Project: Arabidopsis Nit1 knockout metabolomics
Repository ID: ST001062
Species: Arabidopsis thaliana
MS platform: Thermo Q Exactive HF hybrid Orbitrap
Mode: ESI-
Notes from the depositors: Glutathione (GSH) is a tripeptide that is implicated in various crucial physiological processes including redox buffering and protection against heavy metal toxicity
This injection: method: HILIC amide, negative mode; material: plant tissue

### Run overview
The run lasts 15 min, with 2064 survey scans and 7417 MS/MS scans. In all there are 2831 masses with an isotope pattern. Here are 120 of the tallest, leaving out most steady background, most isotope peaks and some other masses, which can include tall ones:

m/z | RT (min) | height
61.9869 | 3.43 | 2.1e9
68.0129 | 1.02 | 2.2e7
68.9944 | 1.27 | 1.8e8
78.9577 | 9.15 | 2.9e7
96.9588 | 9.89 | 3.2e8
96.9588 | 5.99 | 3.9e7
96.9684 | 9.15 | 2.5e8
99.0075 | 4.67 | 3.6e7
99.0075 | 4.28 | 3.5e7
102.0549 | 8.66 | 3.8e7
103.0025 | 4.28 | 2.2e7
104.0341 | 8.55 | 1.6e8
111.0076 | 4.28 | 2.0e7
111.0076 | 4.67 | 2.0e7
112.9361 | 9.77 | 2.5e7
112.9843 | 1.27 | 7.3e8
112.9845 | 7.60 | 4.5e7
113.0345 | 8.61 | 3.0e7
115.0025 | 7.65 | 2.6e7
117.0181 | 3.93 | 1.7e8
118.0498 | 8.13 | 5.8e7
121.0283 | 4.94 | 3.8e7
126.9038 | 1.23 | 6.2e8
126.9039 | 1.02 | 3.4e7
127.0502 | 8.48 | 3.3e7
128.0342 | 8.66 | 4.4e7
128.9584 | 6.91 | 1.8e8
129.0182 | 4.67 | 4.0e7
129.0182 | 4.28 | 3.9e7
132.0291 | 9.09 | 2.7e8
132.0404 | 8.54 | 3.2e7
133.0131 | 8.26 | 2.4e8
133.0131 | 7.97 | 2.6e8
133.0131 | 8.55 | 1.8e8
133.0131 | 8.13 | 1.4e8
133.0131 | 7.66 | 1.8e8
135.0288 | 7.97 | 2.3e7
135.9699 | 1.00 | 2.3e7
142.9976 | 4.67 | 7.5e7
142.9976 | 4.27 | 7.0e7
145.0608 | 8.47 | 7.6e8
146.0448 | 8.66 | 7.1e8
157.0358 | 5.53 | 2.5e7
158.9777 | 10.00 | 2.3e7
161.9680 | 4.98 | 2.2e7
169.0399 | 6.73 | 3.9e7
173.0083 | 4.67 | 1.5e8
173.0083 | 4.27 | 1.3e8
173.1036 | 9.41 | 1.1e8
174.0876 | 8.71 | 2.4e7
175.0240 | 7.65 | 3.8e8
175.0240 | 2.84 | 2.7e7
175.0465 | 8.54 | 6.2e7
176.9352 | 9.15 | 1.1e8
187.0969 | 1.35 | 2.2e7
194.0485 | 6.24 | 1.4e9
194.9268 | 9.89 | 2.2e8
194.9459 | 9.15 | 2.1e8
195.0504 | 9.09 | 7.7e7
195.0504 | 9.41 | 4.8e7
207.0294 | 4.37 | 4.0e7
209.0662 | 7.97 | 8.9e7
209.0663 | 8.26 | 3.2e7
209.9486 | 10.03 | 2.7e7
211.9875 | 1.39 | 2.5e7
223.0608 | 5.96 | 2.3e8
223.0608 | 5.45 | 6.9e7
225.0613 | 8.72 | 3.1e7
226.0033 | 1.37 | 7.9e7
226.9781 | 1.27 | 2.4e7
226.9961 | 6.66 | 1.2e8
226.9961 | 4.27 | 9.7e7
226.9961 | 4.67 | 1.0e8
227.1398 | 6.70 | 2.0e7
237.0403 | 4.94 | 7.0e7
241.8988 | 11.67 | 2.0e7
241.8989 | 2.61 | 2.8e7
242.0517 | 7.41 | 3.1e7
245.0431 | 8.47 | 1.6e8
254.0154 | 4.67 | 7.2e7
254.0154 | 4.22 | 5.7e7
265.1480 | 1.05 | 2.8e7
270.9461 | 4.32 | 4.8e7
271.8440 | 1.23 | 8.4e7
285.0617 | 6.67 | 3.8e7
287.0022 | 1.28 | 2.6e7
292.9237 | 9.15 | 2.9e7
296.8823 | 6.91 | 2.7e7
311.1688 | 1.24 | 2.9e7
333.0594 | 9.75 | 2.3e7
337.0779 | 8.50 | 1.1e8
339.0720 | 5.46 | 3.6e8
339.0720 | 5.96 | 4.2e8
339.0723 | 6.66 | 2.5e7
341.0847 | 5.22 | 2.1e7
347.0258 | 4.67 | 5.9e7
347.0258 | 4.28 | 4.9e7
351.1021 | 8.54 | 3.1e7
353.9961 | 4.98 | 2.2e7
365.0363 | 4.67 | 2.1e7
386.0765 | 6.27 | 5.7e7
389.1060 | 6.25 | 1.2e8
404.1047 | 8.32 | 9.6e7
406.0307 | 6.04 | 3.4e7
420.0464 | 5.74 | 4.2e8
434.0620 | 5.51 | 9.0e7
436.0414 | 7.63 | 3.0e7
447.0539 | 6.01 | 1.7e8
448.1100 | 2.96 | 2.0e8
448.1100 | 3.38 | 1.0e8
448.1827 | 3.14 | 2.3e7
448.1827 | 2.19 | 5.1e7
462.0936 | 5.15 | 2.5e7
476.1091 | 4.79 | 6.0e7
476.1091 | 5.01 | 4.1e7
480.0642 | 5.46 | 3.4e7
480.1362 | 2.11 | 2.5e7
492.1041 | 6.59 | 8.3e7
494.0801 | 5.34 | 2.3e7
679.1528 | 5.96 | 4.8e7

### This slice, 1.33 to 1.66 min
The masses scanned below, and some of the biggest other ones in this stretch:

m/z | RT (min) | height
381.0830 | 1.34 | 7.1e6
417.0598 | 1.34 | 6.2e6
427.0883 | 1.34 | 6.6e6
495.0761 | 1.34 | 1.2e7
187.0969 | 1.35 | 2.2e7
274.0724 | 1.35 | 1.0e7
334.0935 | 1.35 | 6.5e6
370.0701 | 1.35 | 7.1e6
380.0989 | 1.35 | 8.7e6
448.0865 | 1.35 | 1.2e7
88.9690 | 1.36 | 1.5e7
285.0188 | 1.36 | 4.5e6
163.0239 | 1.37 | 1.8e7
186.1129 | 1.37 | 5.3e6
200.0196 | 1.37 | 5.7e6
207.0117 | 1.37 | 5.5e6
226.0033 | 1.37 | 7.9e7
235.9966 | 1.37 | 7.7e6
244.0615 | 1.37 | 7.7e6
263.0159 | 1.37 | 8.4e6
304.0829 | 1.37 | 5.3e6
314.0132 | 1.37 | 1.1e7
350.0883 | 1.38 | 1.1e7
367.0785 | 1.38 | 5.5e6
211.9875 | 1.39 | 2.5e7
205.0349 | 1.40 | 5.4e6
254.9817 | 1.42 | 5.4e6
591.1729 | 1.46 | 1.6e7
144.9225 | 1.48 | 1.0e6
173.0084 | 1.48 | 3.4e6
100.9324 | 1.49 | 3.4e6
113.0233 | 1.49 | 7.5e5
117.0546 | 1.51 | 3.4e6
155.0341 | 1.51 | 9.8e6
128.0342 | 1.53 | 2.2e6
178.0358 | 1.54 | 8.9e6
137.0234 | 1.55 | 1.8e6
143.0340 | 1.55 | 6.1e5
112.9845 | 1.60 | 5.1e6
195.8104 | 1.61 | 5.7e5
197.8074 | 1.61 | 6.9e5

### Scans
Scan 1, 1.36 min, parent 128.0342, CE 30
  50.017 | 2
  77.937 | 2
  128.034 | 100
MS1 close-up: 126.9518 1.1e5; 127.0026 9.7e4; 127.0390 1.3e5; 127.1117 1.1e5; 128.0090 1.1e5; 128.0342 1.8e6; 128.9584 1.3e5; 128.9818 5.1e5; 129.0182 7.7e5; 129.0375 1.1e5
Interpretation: Tentative composition C5H6NO3-. This scan alone may not settle the call.

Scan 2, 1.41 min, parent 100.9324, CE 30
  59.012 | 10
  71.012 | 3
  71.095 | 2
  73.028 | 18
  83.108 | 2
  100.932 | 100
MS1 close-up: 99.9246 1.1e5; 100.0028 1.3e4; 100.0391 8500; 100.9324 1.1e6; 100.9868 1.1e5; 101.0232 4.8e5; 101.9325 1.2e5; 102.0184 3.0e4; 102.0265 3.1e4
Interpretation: Unassigned.

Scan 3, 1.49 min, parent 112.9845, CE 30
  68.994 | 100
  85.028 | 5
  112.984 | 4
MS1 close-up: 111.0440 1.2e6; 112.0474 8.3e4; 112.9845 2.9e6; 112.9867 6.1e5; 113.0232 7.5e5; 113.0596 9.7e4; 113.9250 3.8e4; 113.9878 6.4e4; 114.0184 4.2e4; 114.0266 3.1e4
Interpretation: [M-H]- of C2HF3O2, probably Trifluoroacetic acid, O=C(O)C(F)(F)F. Estimated probability 0.82. Class: Carboxylic acids and derivatives.
Peak assignments:
- 112.984 precursor
- 68.994 CF3- loss of CO2
Structure candidates for C2HF3O2 [M-H]-, most likely first:
- Trifluoroacetic acid, O=C(O)C(F)(F)F, p=82%
- something else, p=18%

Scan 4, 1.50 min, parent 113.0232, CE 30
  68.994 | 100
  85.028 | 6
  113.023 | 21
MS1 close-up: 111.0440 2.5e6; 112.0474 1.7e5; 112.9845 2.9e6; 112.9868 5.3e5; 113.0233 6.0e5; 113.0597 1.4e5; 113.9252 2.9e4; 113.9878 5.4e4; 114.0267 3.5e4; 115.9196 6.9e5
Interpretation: Ion C5H5O3-, likely [M-H]- of C5H6O3; structure open. Some main peaks are unassigned, so the spectrum may be mixed. The spectrum may be mixed.

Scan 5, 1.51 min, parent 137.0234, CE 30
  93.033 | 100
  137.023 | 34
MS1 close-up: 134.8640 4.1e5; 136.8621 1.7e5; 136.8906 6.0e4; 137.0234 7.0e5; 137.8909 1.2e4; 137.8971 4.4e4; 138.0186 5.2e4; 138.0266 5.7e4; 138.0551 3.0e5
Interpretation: Ion C7H5O3-, likely [M-H]- of C7H6O3; structure open. This scan alone may not settle the call. Estimated probability 0.74.
Peak assignments:
- 137.023 precursor
- 93.033 C6H5O- loss of CO2
Structure candidates for C7H6O3 [M-H]-, most likely first:
- Salicylic acid, O=C(O)c1ccccc1O, p=23%
- 4-Hydroxybenzoic acid, O=C(O)c1ccc(O)cc1, p=12%
- O=C(O)C1=CC(=CO)C=C1, p=7%
- 3-hydroxybenzoic acid, O=C(O)c1cccc(O)c1, p=7%
- something else, p=51%

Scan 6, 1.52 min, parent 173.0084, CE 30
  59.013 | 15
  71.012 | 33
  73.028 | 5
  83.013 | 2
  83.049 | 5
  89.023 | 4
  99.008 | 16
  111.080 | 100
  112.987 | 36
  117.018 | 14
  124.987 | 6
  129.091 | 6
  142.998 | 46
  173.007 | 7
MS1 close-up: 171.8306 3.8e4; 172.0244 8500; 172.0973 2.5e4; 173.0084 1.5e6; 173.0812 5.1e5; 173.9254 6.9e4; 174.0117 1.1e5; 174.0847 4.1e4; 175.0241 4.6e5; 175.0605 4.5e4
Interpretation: Ion formula C6H5O6-; adduct and structure open. Estimated probability 1.00. Class: Lactones.
Peak assignments:
- 173.007 precursor
- 142.998 C5H3O5- loss of CH2O
- 117.018 C4H5O4- loss of C2O2
- 112.987 C4HO4- loss of C2H4O2
- 99.008 C4H3O3- loss of C2H2O3
- 89.023 C3H5O3- loss of C3O3
- 73.028 C3H5O2- loss of C3O4
- 71.012 C3H3O2- loss of C3H2O4
- 59.013 C2H3O2- loss of C4H2O4

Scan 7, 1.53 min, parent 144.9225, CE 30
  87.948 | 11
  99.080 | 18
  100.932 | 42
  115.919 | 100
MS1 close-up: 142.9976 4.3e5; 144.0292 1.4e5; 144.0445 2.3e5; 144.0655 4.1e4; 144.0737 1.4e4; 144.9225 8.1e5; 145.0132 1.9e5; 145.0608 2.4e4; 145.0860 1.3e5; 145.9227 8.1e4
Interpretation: Likely inorganic or metal-containing ion. Estimated probability 0.80.

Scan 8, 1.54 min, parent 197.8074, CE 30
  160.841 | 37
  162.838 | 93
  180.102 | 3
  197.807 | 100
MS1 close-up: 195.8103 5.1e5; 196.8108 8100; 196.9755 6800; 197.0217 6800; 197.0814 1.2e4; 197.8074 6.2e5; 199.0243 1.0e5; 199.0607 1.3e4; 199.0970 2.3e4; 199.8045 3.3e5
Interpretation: Likely inorganic or metal-containing ion. This scan alone may not settle the call. Estimated probability 0.73.

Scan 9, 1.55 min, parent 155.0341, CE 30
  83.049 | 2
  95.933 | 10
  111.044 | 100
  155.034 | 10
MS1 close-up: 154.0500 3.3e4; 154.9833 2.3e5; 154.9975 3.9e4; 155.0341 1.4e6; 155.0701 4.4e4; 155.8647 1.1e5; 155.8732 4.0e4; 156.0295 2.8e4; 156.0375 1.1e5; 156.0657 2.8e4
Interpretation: Tentative composition C7H7O4-. This ion alone may not settle the call. Estimated probability 0.82.
Peak assignments:
- 155.034 precursor
- 111.044 C6H7O2- loss of CO2

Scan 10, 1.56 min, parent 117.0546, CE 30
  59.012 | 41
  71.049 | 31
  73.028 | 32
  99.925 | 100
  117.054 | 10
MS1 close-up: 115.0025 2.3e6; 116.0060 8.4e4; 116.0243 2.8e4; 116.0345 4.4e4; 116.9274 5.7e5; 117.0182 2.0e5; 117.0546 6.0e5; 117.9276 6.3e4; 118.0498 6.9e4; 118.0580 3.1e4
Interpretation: Ion formula C5H9O3-; adduct and structure open. Estimated probability 0.99. The spectrum may be mixed.
Peak assignments:
- 117.054 precursor
- 73.028 C3H5O2- loss of C2H4O
- 71.049 C4H7O- loss of CH2O2
- 59.012 C2H3O2- loss of C3H6O

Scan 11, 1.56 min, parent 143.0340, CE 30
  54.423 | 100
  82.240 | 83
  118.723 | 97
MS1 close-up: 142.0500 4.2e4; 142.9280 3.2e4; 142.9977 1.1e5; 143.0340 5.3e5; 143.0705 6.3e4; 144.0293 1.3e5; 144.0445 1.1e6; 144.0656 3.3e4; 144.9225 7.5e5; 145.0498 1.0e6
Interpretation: Tentative composition C6H7O4-. This ion alone may not settle the call. Some main peaks are unassigned, so the spectrum may be mixed.

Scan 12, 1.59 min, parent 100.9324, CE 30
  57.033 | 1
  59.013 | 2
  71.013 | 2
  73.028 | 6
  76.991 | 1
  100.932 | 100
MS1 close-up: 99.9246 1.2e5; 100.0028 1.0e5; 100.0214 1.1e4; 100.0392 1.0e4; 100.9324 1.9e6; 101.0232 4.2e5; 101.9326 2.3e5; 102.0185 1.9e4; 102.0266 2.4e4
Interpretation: Not annotated.

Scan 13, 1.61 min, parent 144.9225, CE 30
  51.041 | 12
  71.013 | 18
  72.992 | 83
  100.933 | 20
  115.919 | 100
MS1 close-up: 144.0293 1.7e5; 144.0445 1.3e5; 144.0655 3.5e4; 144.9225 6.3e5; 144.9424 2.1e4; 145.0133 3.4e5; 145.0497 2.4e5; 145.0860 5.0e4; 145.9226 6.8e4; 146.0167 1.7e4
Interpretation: Likely inorganic or metal-containing ion. Estimated probability 0.80. The spectrum may be mixed.

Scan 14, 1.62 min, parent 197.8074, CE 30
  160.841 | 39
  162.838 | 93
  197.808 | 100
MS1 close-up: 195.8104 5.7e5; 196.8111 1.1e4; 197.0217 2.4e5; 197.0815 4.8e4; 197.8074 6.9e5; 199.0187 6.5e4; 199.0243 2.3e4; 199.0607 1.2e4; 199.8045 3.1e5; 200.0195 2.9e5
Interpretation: Likely inorganic or metal-containing ion. This scan alone may not settle the call. Estimated probability 0.61.

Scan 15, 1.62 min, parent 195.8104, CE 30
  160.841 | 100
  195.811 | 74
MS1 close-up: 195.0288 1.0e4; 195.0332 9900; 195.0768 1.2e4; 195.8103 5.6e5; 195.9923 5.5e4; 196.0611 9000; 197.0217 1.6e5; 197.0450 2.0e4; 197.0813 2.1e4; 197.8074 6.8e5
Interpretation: Likely inorganic or metal-containing ion. This scan alone may not settle the call. Estimated probability 0.78.

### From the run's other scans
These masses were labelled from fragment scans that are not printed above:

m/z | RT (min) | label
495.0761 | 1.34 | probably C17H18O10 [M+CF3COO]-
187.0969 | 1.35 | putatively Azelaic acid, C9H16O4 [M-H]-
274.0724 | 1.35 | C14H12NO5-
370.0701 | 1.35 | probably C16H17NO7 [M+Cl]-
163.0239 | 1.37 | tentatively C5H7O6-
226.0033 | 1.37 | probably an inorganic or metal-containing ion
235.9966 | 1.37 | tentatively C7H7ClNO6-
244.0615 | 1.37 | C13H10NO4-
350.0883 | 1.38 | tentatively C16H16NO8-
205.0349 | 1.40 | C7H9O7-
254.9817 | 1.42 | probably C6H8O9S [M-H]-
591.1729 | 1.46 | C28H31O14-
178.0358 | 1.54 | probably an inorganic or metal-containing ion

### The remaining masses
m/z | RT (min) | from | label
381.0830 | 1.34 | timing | probably [M-H]- of the molecule that gives 495.0761 (C17H18O10)
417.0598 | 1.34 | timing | probably [M+Cl]- of the molecule that gives 495.0761 (C17H18O10)
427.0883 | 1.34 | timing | probably [M+HCOO]- of the molecule that gives 495.0761 (C17H18O10)
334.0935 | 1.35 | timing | probably [M-H]- of the molecule that gives 370.0701 (C16H17NO7)
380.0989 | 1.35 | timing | probably [M+HCOO]- of the molecule that gives 370.0701 (C16H17NO7)
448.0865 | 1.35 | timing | probably [M+CF3COO]- of the molecule that gives 370.0701 (C16H17NO7)
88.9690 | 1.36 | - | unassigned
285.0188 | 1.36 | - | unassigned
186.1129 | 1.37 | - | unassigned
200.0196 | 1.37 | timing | probably [M-H]- of the molecule that gives 235.9966 (tentatively C7H7NO6)
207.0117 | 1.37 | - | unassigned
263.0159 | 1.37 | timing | probably [M+NO3]- of the molecule that gives 235.9966 (tentatively C7H7NO6)
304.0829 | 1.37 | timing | probably [M-H]- of the molecule that gives 350.0883 (tentatively C15H15NO6)
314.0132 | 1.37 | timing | probably [M+CF3COO]- of the molecule that gives 235.9966 (tentatively C7H7NO6)
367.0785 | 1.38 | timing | probably [M+NO3]- of the molecule that gives 350.0883 (tentatively C15H15NO6)
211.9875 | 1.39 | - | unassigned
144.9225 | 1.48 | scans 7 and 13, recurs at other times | probably an inorganic or metal-containing ion (perhaps background, or a peak's tail)
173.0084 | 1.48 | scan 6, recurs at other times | C6H5O6- (perhaps background, or a peak's tail)
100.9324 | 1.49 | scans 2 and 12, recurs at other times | unassigned (perhaps background, or a peak's tail)
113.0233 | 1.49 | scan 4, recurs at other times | probably C5H6O3 [M-H]- (the spectrum may be mixed) (perhaps background, or a peak's tail)
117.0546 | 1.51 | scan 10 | C5H9O3- (the spectrum may be mixed)
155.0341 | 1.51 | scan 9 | tentatively C7H7O4-
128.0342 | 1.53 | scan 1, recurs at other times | tentatively C5H6NO3- (perhaps background, or a peak's tail)
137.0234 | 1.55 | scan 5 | probably C7H6O3 [M-H]-
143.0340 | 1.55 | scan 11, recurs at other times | tentatively C6H7O4- (the spectrum may be mixed) (perhaps background, or a peak's tail)
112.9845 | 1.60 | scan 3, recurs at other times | likely Trifluoroacetic acid, C2HF3O2 [M-H]-, usually a lab contaminant (perhaps background, or a peak's tail)
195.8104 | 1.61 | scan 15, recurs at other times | probably an inorganic or metal-containing ion (perhaps background, or a peak's tail)
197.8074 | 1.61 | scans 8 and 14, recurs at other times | probably an inorganic or metal-containing ion (perhaps background, or a peak's tail)

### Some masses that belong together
- At 1.34 min, 4 masses probably come from one molecule, C17H18O10: 495.0761 [M+CF3COO]-, 381.0830 [M-H]-, 427.0883 [M+HCOO]- and 417.0598 [M+Cl]-.
- At 1.35 min, 4 masses probably come from one molecule, C16H17NO7: 370.0701 [M+Cl]-, 334.0935 [M-H]-, 380.0989 [M+HCOO]- and 448.0865 [M+CF3COO]-.
- At 1.37 min, 4 masses probably come from one molecule, C7H7NO6: 235.9966 [M+Cl]-, 200.0196 [M-H]-, 263.0159 [M+NO3]- and 314.0132 [M+CF3COO]-.
- At 1.38 min, 3 masses probably come from one molecule, C15H15NO6: 350.0883 [M+HCOO]-, 304.0829 [M-H]- and 367.0785 [M+NO3]-.